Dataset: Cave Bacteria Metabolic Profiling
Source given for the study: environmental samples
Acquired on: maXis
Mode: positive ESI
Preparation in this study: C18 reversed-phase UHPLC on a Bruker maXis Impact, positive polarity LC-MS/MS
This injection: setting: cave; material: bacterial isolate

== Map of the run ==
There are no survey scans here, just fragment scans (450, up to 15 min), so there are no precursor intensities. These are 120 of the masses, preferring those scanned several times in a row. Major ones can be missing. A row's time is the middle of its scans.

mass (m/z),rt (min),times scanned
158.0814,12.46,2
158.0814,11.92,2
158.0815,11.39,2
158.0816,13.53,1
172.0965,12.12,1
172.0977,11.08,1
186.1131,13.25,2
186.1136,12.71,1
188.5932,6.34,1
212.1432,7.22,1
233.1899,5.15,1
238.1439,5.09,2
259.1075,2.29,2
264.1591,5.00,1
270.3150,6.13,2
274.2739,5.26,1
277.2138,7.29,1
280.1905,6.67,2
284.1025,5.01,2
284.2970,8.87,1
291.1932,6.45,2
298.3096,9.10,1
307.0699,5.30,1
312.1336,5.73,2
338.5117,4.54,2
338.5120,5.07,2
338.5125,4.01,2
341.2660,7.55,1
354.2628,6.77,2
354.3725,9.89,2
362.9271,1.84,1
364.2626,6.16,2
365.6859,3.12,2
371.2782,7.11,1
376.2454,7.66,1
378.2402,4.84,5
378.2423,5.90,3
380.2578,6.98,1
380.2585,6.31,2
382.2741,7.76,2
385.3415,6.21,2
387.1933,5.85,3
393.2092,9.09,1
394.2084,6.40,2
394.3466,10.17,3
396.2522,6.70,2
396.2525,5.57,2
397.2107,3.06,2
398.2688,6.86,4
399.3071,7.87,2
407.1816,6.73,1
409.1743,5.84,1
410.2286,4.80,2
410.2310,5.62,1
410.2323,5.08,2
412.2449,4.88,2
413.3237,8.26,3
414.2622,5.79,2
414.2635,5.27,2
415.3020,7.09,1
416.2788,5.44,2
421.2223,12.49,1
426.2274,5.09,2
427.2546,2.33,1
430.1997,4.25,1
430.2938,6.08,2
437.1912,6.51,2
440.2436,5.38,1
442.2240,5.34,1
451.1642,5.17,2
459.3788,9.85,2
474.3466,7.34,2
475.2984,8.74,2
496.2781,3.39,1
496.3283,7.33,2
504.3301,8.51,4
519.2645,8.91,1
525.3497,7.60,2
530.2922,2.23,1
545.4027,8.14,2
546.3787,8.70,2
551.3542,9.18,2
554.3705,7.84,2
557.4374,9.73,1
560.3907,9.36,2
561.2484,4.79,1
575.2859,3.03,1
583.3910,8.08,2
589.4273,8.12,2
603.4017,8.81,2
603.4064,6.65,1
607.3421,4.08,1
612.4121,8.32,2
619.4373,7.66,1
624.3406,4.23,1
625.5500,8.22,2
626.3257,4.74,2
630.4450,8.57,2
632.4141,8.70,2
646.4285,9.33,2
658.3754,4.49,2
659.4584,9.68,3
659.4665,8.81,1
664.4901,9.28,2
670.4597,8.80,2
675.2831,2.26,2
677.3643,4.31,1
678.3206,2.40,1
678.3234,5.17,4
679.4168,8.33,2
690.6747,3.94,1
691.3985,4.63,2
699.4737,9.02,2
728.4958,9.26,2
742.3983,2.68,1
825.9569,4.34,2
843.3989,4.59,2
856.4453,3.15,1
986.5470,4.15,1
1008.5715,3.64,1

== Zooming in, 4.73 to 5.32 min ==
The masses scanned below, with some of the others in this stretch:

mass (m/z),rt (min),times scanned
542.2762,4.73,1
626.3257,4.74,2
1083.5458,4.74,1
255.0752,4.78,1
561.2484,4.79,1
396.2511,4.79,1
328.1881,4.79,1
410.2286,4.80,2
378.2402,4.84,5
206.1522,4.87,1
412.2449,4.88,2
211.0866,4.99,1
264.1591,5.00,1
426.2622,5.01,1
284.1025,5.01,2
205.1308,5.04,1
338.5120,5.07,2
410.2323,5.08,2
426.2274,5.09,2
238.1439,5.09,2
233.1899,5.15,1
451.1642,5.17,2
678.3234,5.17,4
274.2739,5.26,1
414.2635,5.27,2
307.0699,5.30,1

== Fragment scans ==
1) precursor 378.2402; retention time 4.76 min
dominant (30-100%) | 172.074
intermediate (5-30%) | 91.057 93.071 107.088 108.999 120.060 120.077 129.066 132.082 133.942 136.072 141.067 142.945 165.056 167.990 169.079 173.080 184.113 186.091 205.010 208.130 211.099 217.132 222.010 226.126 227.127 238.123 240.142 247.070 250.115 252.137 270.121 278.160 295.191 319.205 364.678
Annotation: Ion formula probably C25H32NO2+. This ion alone may not settle the call.
Peak formulas, by exact mass:
  93.071 C7H9+
  132.082 C9H10N+
  172.074 C11H10NO+
  184.113 C13H14N+
  186.091 C12H12NO+
  238.123 C16H16NO+
  252.137 C17H18NO+
  319.205 C23H27O+ (loss of C2H5NO)

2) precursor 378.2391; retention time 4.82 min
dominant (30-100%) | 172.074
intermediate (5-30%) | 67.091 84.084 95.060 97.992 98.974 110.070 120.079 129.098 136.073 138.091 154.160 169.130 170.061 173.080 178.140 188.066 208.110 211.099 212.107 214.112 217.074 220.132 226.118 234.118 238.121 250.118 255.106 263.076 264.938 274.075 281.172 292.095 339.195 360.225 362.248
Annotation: Ion formula probably C25H32NO2+. This ion alone may not settle the call.
Peak formulas, by exact mass:
  120.079 C8H10N+
  138.091 C8H12NO+
  154.160 C10H20N+
  170.061 C11H8NO+
  172.074 C11H10NO+
  208.110 C15H14N+
  212.107 C14H14NO+
  220.132 C13H18NO2+
  238.121 C16H16NO+

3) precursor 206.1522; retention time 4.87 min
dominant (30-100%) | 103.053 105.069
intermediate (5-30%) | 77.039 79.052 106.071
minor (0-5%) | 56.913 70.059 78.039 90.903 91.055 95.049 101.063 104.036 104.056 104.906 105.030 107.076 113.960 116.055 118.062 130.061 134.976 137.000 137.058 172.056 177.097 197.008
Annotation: The ion is C13H20NO+. A better scan would help confirm this.
Peak formulas, by exact mass:
  77.039 C6H5+
  79.052 C6H7+
  103.053 C8H7+
  105.069 C8H9+

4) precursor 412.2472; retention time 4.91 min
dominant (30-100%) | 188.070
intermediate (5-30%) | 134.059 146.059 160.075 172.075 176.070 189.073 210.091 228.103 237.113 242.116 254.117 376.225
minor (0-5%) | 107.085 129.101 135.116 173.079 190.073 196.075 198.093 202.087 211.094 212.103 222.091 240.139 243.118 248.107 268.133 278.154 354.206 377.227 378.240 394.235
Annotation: Ion C25H34NO4+, likely [M+H]+ of C25H33NO4; structure open.
Peak formulas, by exact mass:
  134.059 C8H8NO+
  146.059 C9H8NO+
  160.075 C10H10NO+
  172.075 C11H10NO+
  176.070 C10H10NO2+
  188.070 C11H10NO2+
  210.091 C14H12NO+
  228.103 C14H14NO2+
  237.113 C13H17O4+
  242.116 C15H16NO2+
  254.117 C16H16NO2+
  376.225 C25H30NO2+ (loss of 2 H2O)
  394.235 C25H32NO3+ (loss of H2O)

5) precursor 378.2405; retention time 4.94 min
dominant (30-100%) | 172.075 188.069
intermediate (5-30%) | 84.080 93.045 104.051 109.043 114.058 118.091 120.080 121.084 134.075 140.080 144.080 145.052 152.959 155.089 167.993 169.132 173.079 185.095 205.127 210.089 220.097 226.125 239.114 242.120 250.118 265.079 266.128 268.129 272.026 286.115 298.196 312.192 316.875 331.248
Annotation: Fragments with one fitting formula: 121.084 C5H13O3+, 84.080 C5H10N+. Possible markers: 84.080 (lysine or pipecolate immonium). Candidate ion formulas, none certain: C18H37NO5P+, score 0.32.

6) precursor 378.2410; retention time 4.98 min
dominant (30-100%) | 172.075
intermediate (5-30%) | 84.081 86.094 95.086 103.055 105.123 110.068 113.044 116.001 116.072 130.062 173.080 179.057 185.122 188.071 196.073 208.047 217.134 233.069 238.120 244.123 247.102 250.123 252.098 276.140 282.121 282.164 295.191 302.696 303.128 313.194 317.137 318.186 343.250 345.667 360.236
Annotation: Candidate ion formulas, none certain: C25H32NO2+, score 0.58. If right, neutral C25H31NO2, [M+H]+. If C25H32NO2+: fragments: 360.236 C25H30NO+, 318.186 C22H24NO+, 313.194 C24H25+, 276.140 C19H18NO+, 250.123 C17H16NO+, 238.120 C16H16NO+, 188.071 C11H10NO2+, 172.075 C11H10NO+, 116.072 C5H10NO2+, 103.055 C8H7+, 95.086 C7H11+, 84.081 C5H10N+.

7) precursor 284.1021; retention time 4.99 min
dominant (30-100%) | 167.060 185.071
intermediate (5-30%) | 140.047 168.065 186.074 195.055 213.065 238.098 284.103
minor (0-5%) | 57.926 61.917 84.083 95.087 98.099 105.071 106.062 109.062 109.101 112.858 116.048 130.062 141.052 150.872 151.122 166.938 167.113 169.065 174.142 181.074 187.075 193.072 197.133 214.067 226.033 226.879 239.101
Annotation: Tentatively 2-(9H-pyrido[3,4-b]indole-3-carbonylamino)propanoic acid, CC(NC(=O)c1cc2c(cn1)[nH]c1ccccc12)C(=O)O (C15H13N3O3, [M+H]+).
Possible structures for C15H13N3O3 [M+H]+ (probability):
  2-(9H-pyrido[3,4-b]indole-3-carbonylamino)propanoic acid, CC(NC(=O)c1cc2c(cn1)[nH]c1ccccc12)C(=O)O (0.50)
  CC(NC(=O)c1nccc2c1[nH]c1ccccc12)C(=O)O (in silico) (0.08)
  other (0.42)
Peak formulas, by exact mass:
  167.060 C11H7N2+
  185.071 C11H9N2O+ (loss of C4H5NO2)
  195.055 C12H7N2O+ (loss of C3H7NO2)
  213.065 C12H9N2O2+ (loss of C3H5NO)
  238.098 C14H12N3O+ (loss of CH2O2)
  284.103 C15H14N3O3+ (precursor)

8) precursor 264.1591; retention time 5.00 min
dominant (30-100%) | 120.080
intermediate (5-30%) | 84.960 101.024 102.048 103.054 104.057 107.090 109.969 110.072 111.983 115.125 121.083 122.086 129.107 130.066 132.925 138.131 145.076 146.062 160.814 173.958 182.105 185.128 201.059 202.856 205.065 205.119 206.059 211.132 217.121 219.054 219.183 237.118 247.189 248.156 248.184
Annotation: Ion C15H22NO3+, likely [M+H]+ of C15H21NO3; structure open. Much of the strong signal is not assigned to this ion.

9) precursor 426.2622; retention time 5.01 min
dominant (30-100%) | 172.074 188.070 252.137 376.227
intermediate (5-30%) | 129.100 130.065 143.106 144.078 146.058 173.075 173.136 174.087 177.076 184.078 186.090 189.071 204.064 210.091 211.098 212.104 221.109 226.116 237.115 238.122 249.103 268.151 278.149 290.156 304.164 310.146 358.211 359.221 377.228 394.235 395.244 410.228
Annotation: Ion formula probably C26H36NO4+.
Possible structures for C26H35NO4 [M+H]+ (probability):
  Diprenorphine, COC12CCC3(CC1C(C)(C)O)C1Cc4ccc(O)c5c4C3(CCN1CC1CC1)C2O5 (0.49)
  other (0.51)
Peak formulas, by exact mass:
  130.065 C9H8N+
  143.106 C8H15O2+
  146.058 C9H8NO+
  172.074 C11H10NO+
  184.078 C12H10NO+
  188.070 C11H10NO2+
  204.064 C11H10NO3+
  210.091 C14H12NO+
  211.098 C11H15O4+
  238.122 C16H16NO+
  252.137 C17H18NO+
  268.151 C14H22NO4+
  310.146 C19H20NO3+
  359.221 C22H31O4+ (loss of C4H5N)
  376.227 C25H30NO2+
  394.235 C25H32NO3+ (loss of CH4O)
  410.228 C25H32NO4+ (loss of CH4)

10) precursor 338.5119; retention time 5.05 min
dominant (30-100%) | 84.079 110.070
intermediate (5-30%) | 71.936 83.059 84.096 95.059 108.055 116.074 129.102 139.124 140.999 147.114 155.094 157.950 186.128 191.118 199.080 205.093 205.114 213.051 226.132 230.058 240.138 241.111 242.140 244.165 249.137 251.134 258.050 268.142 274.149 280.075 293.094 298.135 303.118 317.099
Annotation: Fragments with one fitting formula: 84.079 C5H10N+. Possible markers: 84.079 (lysine or pipecolate immonium).

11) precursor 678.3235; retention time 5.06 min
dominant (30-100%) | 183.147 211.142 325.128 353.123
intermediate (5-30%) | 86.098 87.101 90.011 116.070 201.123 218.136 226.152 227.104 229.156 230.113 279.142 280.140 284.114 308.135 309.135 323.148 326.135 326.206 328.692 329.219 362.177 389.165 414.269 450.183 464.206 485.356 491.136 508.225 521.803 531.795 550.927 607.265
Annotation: Fragments with one fitting formula: 116.070 C5H10NO2+, 86.098 C5H12N+.

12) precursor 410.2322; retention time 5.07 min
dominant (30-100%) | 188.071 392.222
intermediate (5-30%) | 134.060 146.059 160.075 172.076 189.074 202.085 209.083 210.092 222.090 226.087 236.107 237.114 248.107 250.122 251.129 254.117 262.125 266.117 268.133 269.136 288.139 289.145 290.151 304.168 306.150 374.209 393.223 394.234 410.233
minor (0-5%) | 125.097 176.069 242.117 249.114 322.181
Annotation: Precursor loses H2O to 392.222, 2 H2O to 374.209. Candidate ion formulas, none certain: C17H36N3O6S+, score 0.09.

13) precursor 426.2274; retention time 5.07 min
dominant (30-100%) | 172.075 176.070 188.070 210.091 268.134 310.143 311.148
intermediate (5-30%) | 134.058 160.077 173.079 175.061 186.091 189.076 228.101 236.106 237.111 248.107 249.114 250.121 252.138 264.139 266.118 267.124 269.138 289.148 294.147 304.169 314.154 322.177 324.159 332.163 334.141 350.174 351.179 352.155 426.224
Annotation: Ion C25H32NO5+, likely [M+H]+ of C25H31NO5; structure open.
Peak formulas, by exact mass:
  134.058 C8H8NO+
  160.077 C10H10NO+
  172.075 C11H10NO+
  175.061 C7H11O5+
  176.070 C10H10NO2+
  186.091 C12H12NO+
  188.070 C11H10NO2+
  210.091 C14H12NO+
  228.101 C14H14NO2+
  236.106 C16H14NO+
  248.107 C17H14NO+
  249.114 C14H17O4+
  250.121 C17H16NO+
  252.138 C17H18NO+
  264.139 C18H18NO+
  266.118 C17H16NO2+
  268.134 C17H18NO2+
  304.169 C21H22NO+
  310.143 C19H20NO3+
  314.154 C22H20NO+
  324.159 C20H22NO3+
  332.163 C22H22NO2+
  350.174 C22H24NO3+ (loss of C3H8O2)
  352.155 C21H22NO4+ (loss of C4H10O)
  426.224 C25H32NO5+ (precursor)

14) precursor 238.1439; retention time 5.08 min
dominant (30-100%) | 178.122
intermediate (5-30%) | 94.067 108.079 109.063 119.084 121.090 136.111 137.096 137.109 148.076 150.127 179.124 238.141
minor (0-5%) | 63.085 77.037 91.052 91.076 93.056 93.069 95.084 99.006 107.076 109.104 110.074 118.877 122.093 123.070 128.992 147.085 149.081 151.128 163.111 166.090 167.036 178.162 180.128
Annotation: Ion C13H20NO3+, likely [M+H]+ of C13H19NO3; structure open.
Peak formulas, by exact mass:
  108.079 C7H10N+
  109.063 C7H9O+
  119.084 C9H11+
  136.111 C9H14N+
  137.096 C9H13O+
  148.076 C9H10NO+ (loss of C4H10O2)
  150.127 C10H16N+ (loss of C3H4O3)
  178.122 C11H16NO+ (loss of C2H4O2)

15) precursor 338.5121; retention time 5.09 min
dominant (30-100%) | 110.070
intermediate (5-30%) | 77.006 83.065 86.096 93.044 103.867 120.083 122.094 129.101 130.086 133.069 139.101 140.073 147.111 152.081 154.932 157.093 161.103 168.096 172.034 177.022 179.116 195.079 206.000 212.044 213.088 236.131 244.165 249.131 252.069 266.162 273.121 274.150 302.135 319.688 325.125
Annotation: Fragments with one fitting formula: 86.096 C5H12N+.

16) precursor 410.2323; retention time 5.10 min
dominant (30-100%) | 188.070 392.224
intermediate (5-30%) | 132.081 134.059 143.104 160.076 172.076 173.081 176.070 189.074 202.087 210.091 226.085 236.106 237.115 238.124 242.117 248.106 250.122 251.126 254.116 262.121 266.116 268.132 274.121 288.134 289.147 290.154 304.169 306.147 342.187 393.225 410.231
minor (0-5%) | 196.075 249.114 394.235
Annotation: A weak lead: LPE 13:1, C18H36NO7P, [M+H]+. A better scan would help confirm this.
Peak formulas, by exact mass:
  132.081 C9H10N+
  134.059 C8H8NO+
  160.076 C10H10NO+
  172.076 C11H10NO+
  176.070 C10H10NO2+
  202.087 C12H12NO2+
  226.085 C7H17NO5P+
  236.106 C9H19NO4P+
  242.117 C8H21NO5P+
  248.106 C10H19NO4P+
  250.122 C10H21NO4P+
  254.116 C9H21NO5P+
  262.121 C11H21NO4P+
  266.116 C10H21NO5P+
  268.132 C10H23NO5P+
  290.154 C13H25NO4P+
  304.169 C14H27NO4P+
  306.147 C13H25NO5P+
  392.224 C18H35NO6P+ (loss of H2O)
  410.231 C18H37NO7P+ (precursor)

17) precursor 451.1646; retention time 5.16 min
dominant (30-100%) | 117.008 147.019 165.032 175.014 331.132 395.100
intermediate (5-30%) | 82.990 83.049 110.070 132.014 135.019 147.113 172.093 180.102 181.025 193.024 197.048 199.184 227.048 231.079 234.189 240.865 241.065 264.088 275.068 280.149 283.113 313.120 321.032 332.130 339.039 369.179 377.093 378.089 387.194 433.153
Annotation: Ion formula probably C19H33O8P2+.
Peak formulas, by exact mass:
  82.990 H4O3P+
  83.049 C5H7O+
  135.019 C4H8O3P+
  147.019 C5H8O3P+
  175.014 C6H8O4P+
  181.025 C5H10O5P+
  193.024 C6H10O5P+
  197.048 C6H15O3P2+
  313.120 C15H22O5P+
  321.032 C11H15O7P2+
  339.039 C11H17O8P2+
  369.179 C19H30O5P+ (loss of H3O3P)
  377.093 C15H23O7P2+ (loss of C4H10O)
  395.100 C15H25O8P2+ (loss of C4H8)
  433.153 C19H31O7P2+ (loss of H2O)

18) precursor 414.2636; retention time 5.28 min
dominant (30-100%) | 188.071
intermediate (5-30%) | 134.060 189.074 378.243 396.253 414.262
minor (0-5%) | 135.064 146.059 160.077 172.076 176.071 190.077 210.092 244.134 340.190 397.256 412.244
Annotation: Ion C25H36NO4+, likely [M+H]+ of C25H35NO4; structure open.
Peak formulas, by exact mass:
  134.060 C8H8NO+
  188.071 C11H10NO2+
  210.092 C14H12NO+
  340.190 C21H26NO3+ (loss of C4H10O)
  378.243 C25H32NO2+ (loss of 2 H2O)
  396.253 C25H34NO3+ (loss of H2O)
  414.262 C25H36NO4+ (precursor)

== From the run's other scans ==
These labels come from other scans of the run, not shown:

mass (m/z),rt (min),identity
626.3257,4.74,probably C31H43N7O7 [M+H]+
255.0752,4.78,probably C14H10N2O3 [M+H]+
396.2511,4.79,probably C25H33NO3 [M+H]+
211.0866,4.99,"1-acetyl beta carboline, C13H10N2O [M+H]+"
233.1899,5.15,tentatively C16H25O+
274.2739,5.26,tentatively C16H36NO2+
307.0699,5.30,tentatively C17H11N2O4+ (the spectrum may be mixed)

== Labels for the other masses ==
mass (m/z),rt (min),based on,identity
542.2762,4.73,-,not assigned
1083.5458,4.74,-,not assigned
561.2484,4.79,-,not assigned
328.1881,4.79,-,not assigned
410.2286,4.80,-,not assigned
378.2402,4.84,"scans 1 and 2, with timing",probably [M+H-H2O]+ of the molecule that gives 396.2511 (C25H33NO3)
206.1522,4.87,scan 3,probably C13H20NO+
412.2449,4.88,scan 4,probably C25H33NO4 [M+H]+
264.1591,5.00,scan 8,probably C15H21NO3 [M+H]+ (the spectrum may be mixed)
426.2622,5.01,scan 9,tentatively C26H36NO4+
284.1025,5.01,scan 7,"tentatively 2-(9H-pyrido[3,4-b]indole-3-carbonylamino)propanoic acid, C15H13N3O3 [M+H]+"
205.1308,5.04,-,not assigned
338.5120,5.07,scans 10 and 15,not assigned
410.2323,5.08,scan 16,"tentatively LPE 13:1, C18H36NO7P [M+H]+"
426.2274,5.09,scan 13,probably C25H31NO5 [M+H]+
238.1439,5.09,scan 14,probably C13H19NO3 [M+H]+
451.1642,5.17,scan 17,tentatively C19H33O8P2+
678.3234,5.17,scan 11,not assigned
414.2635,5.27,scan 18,probably C25H35NO4 [M+H]+

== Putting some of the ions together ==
- At 4.79 min, 2 masses probably come from one molecule, C25H33NO3: 396.2511 [M+H]+ and 378.2402 [M+H-H2O]+.